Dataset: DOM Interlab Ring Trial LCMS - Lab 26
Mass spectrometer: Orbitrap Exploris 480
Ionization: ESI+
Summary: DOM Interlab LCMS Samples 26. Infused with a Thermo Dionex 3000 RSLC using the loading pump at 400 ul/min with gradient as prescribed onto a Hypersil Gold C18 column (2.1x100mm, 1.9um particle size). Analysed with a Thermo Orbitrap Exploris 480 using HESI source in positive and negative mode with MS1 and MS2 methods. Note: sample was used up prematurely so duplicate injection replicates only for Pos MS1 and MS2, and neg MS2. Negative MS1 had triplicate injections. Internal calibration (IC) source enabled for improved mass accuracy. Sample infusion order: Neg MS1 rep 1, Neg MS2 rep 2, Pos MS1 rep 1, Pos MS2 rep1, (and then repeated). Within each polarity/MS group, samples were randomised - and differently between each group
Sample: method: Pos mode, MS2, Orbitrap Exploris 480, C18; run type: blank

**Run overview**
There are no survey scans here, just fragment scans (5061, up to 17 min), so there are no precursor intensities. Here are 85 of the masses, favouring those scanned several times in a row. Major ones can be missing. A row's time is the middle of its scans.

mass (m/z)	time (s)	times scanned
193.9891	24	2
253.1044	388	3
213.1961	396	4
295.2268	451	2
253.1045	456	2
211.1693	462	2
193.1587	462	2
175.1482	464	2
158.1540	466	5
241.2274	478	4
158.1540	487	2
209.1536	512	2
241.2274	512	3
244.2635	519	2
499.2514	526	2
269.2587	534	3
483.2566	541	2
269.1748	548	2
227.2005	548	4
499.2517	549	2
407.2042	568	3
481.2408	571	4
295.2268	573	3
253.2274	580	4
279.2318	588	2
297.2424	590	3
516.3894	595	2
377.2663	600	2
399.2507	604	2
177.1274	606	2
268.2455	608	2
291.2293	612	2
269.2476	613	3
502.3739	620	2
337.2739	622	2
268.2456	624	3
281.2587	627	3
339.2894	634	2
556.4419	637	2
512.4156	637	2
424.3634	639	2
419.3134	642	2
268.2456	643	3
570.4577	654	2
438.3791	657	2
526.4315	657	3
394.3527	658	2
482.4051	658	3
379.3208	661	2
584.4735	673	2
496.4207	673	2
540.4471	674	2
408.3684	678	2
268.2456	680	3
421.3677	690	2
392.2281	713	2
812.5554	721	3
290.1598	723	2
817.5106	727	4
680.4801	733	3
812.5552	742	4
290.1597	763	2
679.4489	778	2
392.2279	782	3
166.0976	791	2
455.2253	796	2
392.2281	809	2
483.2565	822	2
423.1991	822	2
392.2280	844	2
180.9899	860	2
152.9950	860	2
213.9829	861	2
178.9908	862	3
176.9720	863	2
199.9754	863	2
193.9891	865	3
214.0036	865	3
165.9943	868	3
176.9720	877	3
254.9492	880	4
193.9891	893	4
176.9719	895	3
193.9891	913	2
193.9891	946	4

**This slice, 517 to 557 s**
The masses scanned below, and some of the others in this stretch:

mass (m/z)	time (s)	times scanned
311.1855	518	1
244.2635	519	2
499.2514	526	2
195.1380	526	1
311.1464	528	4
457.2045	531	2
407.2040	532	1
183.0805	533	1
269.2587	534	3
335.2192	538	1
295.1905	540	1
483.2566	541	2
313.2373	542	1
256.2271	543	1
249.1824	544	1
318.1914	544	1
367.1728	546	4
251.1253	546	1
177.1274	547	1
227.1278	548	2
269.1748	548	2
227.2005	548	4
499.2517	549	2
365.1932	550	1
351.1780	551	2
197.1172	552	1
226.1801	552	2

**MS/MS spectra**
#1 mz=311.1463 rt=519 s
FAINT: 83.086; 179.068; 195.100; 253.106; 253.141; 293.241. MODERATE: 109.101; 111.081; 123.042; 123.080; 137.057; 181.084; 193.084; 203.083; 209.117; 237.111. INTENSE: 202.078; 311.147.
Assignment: Best ion formula, uncertain: C14H24NaO6+. This ion alone may not settle the call.

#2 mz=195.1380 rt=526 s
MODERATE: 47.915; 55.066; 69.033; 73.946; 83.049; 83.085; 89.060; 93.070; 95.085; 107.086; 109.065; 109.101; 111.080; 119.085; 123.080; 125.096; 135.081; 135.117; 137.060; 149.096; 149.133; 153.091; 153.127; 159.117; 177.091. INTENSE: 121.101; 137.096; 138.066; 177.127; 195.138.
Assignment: The ion is C12H19O2+. (p = 1.00).
Peak assignments:
- m/z 69.033 C4H5O+ loss of C8H14O
- m/z 83.049 C5H7O+ loss of C7H12O
- m/z 83.085 C6H11+ loss of C6H8O2
- m/z 93.070 C7H9+ loss of C5H10O2
- m/z 95.085 C7H11+ loss of C5H8O2
- m/z 107.086 C8H11+ loss of C4H8O2
- m/z 109.065 C7H9O+ loss of C5H10O
- m/z 109.101 C8H13+ loss of C4H6O2
- m/z 111.080 C7H11O+ loss of C5H8O
- m/z 119.085 C9H11+ loss of C3H8O2
- m/z 121.101 C9H13+ loss of C3H6O2
- m/z 125.096 C8H13O+ loss of C4H6O
- m/z 135.081 C9H11O+ loss of C3H8O
- m/z 135.117 C10H15+ loss of C2H4O2
- m/z 137.060 C8H9O2+ loss of C4H10
- m/z 137.096 C9H13O+ loss of C3H6O
- m/z 149.096 C10H13O+ loss of C2H6O
- m/z 149.133 C11H17+ loss of CH2O2
- m/z 153.091 C9H13O2+ loss of C3H6
- m/z 153.127 C10H17O+ loss of C2H2O
- m/z 159.117 C12H15+ loss of 2 H2O
- m/z 177.127 C12H17O+ loss of H2O
- m/z 195.138 C12H19O2+ precursor

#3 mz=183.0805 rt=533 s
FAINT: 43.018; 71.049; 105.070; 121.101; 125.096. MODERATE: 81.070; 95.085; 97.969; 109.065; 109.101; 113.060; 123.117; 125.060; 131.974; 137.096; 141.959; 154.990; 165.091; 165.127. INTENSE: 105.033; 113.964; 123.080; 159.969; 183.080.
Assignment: Best ion formula, uncertain: C13H11O+. This spectrum alone may not be enough to confirm it.

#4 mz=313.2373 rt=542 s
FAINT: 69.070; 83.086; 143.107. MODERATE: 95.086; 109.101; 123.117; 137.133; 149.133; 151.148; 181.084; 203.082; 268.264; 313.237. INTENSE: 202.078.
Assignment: Likely formula C18H32O4 ([M+H]+, ion C18H33O4+). Some main peaks are unassigned, so the spectrum may be mixed.

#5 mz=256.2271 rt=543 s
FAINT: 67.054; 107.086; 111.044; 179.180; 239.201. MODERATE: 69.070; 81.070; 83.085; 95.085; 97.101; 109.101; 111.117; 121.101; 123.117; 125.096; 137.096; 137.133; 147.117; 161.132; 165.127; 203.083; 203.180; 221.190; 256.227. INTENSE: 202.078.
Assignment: Likely formula C15H26O2 ([M+NH4]+, ion C15H30NO2+). (p = 0.94).
Peak assignments:
- m/z 67.054 C5H7+ loss of C10H23NO2
- m/z 69.070 C5H9+ loss of C10H21NO2
- m/z 81.070 C6H9+ loss of C9H21NO2
- m/z 83.085 C6H11+ loss of C9H19NO2
- m/z 95.085 C7H11+ loss of C8H19NO2
- m/z 97.101 C7H13+ loss of C8H17NO2
- m/z 107.086 C8H11+
- m/z 109.101 C8H13+ loss of C7H17NO2
- m/z 111.044 C6H7O2+
- m/z 111.117 C8H15+ loss of C7H15NO2
- m/z 121.101 C9H13+
- m/z 123.117 C9H15+ loss of C6H15NO2
- m/z 125.096 C8H13O+ loss of C7H17NO
- m/z 137.096 C9H13O+
- m/z 137.133 C10H17+ loss of C5H13NO2
- m/z 161.132 C12H17+
- m/z 179.180 C13H23+ loss of C2H7NO2
- m/z 203.180 C15H23+ loss of 2 H2O + NH3
- m/z 221.190 C15H25O+ loss of H2O + NH3
- m/z 239.201 C15H27O2+ loss of NH3
- m/z 256.227 C15H30NO2+ precursor

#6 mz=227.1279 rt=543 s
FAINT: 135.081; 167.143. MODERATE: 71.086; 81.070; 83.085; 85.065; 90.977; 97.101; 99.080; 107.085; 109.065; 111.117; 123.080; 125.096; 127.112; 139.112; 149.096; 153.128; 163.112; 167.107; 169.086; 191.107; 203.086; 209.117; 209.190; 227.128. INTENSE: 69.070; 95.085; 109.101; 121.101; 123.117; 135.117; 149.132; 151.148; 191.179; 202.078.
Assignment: Likely formula C12H18O4 ([M+H]+, ion C12H19O4+). (p = 0.92).
Peak assignments:
- m/z 69.070 C5H9+ loss of C7H10O4
- m/z 71.086 C5H11+ loss of C7H8O4
- m/z 81.070 C6H9+ loss of C6H10O4
- m/z 83.085 C6H11+ loss of C6H8O4
- m/z 85.065 C5H9O+ loss of C7H10O3
- m/z 95.085 C7H11+ loss of C5H8O4
- m/z 97.101 C7H13+ loss of C5H6O4
- m/z 99.080 C6H11O+ loss of C6H8O3
- m/z 107.085 C8H11+ loss of C4H8O4
- m/z 109.065 C7H9O+ loss of C5H10O3
- m/z 109.101 C8H13+ loss of C4H6O4
- m/z 111.117 C8H15+ loss of C4H4O4
- m/z 121.101 C9H13+ loss of C3H6O4
- m/z 123.117 C9H15+ loss of C3H4O4
- m/z 125.096 C8H13O+ loss of C4H6O3
- m/z 127.112 C8H15O+ loss of C4H4O3
- m/z 135.081 C9H11O+ loss of C3H8O3
- m/z 135.117 C10H15+ loss of C2H4O4
- m/z 139.112 C9H15O+ loss of C3H4O3
- m/z 149.096 C10H13O+ loss of C2H6O3
- m/z 149.132 C11H17+ loss of CH2O4
- m/z 153.128 C10H17O+ loss of C2H2O3
- m/z 163.112 C11H15O+ loss of CH2O2 + H2O
- m/z 167.107 C10H15O2+ loss of C2H4O2
- m/z 169.086 C9H13O3+ loss of C3H6O
- m/z 191.107 C12H15O2+ loss of 2 H2O
- m/z 209.117 C12H17O3+ loss of H2O
- m/z 227.128 C12H19O4+ precursor

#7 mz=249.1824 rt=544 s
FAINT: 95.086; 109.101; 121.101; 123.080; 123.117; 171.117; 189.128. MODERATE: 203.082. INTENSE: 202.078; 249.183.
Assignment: The ion is C14H26NaO2+. This ion alone may not settle the call.

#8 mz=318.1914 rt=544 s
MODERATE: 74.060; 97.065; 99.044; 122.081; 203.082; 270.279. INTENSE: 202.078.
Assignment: Best ion formula, uncertain: C15H28NO6+. This spectrum alone may not be enough to confirm it. Some main peaks are unassigned, so the spectrum may be mixed.

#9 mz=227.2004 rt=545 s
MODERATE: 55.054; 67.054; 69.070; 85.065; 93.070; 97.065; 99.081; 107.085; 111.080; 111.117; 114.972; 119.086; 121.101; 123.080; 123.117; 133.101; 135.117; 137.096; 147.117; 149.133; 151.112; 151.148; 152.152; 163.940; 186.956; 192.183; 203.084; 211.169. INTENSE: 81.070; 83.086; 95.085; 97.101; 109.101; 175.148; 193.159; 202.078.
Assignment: Likely formula C14H26O2 ([M+H]+, ion C14H27O2+). (p = 0.92).
Peak assignments:
- m/z 55.054 C4H7+ loss of C10H20O2
- m/z 67.054 C5H7+ loss of C9H20O2
- m/z 69.070 C5H9+ loss of C9H18O2
- m/z 81.070 C6H9+ loss of C8H18O2
- m/z 83.086 C6H11+ loss of C8H16O2
- m/z 85.065 C5H9O+ loss of C9H18O
- m/z 93.070 C7H9+
- m/z 95.085 C7H11+ loss of C7H16O2
- m/z 97.065 C6H9O+ loss of C8H18O
- m/z 97.101 C7H13+ loss of C7H14O2
- m/z 99.081 C6H11O+ loss of C8H16O
- m/z 107.085 C8H11+
- m/z 109.101 C8H13+ loss of C6H14O2
- m/z 111.080 C7H11O+ loss of C7H16O
- m/z 111.117 C8H15+ loss of C6H12O2
- m/z 119.086 C9H11+
- m/z 121.101 C9H13+
- m/z 123.117 C9H15+ loss of C5H12O2
- m/z 147.117 C11H15+
- m/z 149.133 C11H17+
- m/z 151.148 C11H19+ loss of C3H8O2
- m/z 175.148 C13H19+
- m/z 193.159 C13H21O+
- m/z 211.169 C13H23O2+ loss of CH4

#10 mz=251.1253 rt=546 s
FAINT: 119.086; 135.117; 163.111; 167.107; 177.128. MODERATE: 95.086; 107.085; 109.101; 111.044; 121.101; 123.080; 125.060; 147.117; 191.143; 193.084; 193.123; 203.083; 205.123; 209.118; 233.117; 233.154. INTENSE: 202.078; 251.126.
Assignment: The ion is C12H20NaO4+. This ion alone may not settle the call.

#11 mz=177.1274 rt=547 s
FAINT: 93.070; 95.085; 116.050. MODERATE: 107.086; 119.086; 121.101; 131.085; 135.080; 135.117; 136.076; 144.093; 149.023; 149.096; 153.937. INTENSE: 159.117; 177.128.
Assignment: The ion is C12H17O+. (p = 1.00).
Peak assignments:
- m/z 93.070 C7H9+ loss of C5H8O
- m/z 95.085 C7H11+ loss of C5H6O
- m/z 107.086 C8H11+ loss of C4H6O
- m/z 119.086 C9H11+ loss of C3H6O
- m/z 121.101 C9H13+ loss of C3H4O
- m/z 131.085 C10H11+ loss of C2H6O
- m/z 135.080 C9H11O+ loss of C3H6
- m/z 135.117 C10H15+ loss of C2H2O
- m/z 144.093 C11H12+•
- m/z 149.096 C10H13O+ loss of C2H4
- m/z 159.117 C12H15+ loss of H2O
- m/z 177.128 C12H17O+ precursor

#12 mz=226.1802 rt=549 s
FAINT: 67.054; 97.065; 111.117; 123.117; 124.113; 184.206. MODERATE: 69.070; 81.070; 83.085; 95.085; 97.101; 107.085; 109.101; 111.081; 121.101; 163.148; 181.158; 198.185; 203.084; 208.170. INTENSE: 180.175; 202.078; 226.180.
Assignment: The ion is C13H24NO2+.

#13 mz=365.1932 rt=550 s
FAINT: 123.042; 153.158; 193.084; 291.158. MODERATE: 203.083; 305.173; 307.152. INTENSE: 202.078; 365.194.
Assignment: Best ion formula, uncertain: C18H30NaO6+. This ion alone may not settle the call.

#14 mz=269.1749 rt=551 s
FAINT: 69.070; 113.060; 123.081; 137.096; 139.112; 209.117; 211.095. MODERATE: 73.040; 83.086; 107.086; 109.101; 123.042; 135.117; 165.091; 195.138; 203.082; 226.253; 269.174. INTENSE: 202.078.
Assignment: The ion is C15H25O4+. A better scan would help confirm this. Some main peaks are unassigned, so the spectrum may be mixed.

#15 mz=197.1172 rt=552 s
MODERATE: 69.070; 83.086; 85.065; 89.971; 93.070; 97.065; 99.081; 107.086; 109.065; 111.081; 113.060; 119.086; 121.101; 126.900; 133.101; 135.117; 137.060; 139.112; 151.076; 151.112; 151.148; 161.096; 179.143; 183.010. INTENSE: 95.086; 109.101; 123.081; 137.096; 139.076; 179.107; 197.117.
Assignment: The ion is C11H17O3+. (p = 1.00).
Peak assignments:
- m/z 69.070 C5H9+ loss of C6H8O3
- m/z 83.086 C6H11+ loss of C5H6O3
- m/z 85.065 C5H9O+ loss of C6H8O2
- m/z 93.070 C7H9+ loss of C4H8O3
- m/z 95.086 C7H11+ loss of C4H6O3
- m/z 97.065 C6H9O+ loss of C5H8O2
- m/z 99.081 C6H11O+ loss of C5H6O2
- m/z 107.086 C8H11+ loss of C3H6O3
- m/z 109.065 C7H9O+ loss of C4H8O2
- m/z 109.101 C8H13+ loss of C3H4O3
- m/z 111.081 C7H11O+ loss of C4H6O2
- m/z 113.060 C6H9O2+ loss of C5H8O
- m/z 119.086 C9H11+ loss of C2H6O3
- m/z 121.101 C9H13+ loss of C2H4O3
- m/z 133.101 C10H13+ loss of CH2O2 + H2O
- m/z 135.117 C10H15+ loss of CH2O3
- m/z 137.060 C8H9O2+ loss of C3H8O
- m/z 137.096 C9H13O+ loss of C2H4O2
- m/z 139.076 C8H11O2+ loss of C3H6O
- m/z 139.112 C9H15O+ loss of C2H2O2
- m/z 151.076 C9H11O2+ loss of C2H6O
- m/z 151.112 C10H15O+ loss of CH2O2
- m/z 161.096 C11H13O+ loss of 2 H2O
- m/z 179.107 C11H15O2+ loss of H2O
- m/z 197.117 C11H17O3+ precursor

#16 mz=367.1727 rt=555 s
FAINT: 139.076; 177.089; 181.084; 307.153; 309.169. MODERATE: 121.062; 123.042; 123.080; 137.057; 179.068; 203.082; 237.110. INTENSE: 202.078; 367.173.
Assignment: Likely formula C17H28O7 ([M+Na]+, ion C17H28NaO7+).

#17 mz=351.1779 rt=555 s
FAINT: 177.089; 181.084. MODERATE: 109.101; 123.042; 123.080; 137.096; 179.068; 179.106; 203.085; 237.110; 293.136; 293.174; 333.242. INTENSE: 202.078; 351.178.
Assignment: Best ion formula, uncertain: C17H28NaO6+.

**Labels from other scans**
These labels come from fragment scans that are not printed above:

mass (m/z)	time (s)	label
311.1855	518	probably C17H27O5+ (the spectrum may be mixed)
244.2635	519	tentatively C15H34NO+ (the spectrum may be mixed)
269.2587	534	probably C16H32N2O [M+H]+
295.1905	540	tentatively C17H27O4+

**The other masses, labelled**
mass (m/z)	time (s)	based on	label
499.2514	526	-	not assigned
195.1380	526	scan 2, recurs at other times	C12H19O2+ (perhaps background, or a peak's tail)
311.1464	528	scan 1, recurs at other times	tentatively C14H24NaO6+ (perhaps background, or a peak's tail)
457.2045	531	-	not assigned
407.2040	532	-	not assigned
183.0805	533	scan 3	tentatively C13H11O+
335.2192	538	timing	probably [M+Na]+ of the molecule that gives 313.2373 (C18H32O4)
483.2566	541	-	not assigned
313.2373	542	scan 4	probably C18H32O4 [M+H]+ (the spectrum may be mixed)
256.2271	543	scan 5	probably C15H26O2 [M+NH4]+
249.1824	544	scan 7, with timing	probably [M+Na]+ of the molecule that gives 227.2005 (C14H26O2)
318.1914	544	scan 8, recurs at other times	tentatively C15H28NO6+ (the spectrum may be mixed) (perhaps background, or a peak's tail)
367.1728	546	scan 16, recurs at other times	probably C17H28O7 [M+Na]+ (perhaps background, or a peak's tail)
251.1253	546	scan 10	probably C12H20NaO4+
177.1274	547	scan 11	C12H17O+
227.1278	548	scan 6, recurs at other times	probably C12H18O4 [M+H]+ (perhaps background, or a peak's tail)
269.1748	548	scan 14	probably C15H25O4+ (the spectrum may be mixed)
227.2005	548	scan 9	probably C14H26O2 [M+H]+
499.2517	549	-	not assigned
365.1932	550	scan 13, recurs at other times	tentatively C18H30NaO6+ (perhaps background, or a peak's tail)
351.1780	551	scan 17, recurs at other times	tentatively C17H28NaO6+ (perhaps background, or a peak's tail)
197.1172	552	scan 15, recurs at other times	C11H17O3+ (perhaps background, or a peak's tail)
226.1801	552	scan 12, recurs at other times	probably C13H24NO2+ (perhaps background, or a peak's tail)

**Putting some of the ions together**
- At 542 s, 2 masses probably come from one molecule, C18H32O4: 313.2373 [M+H]+ and 335.2192 [M+Na]+.
- At 548 s, 2 masses probably come from one molecule, C14H26O2: 227.2005 [M+H]+ and 249.1824 [M+Na]+.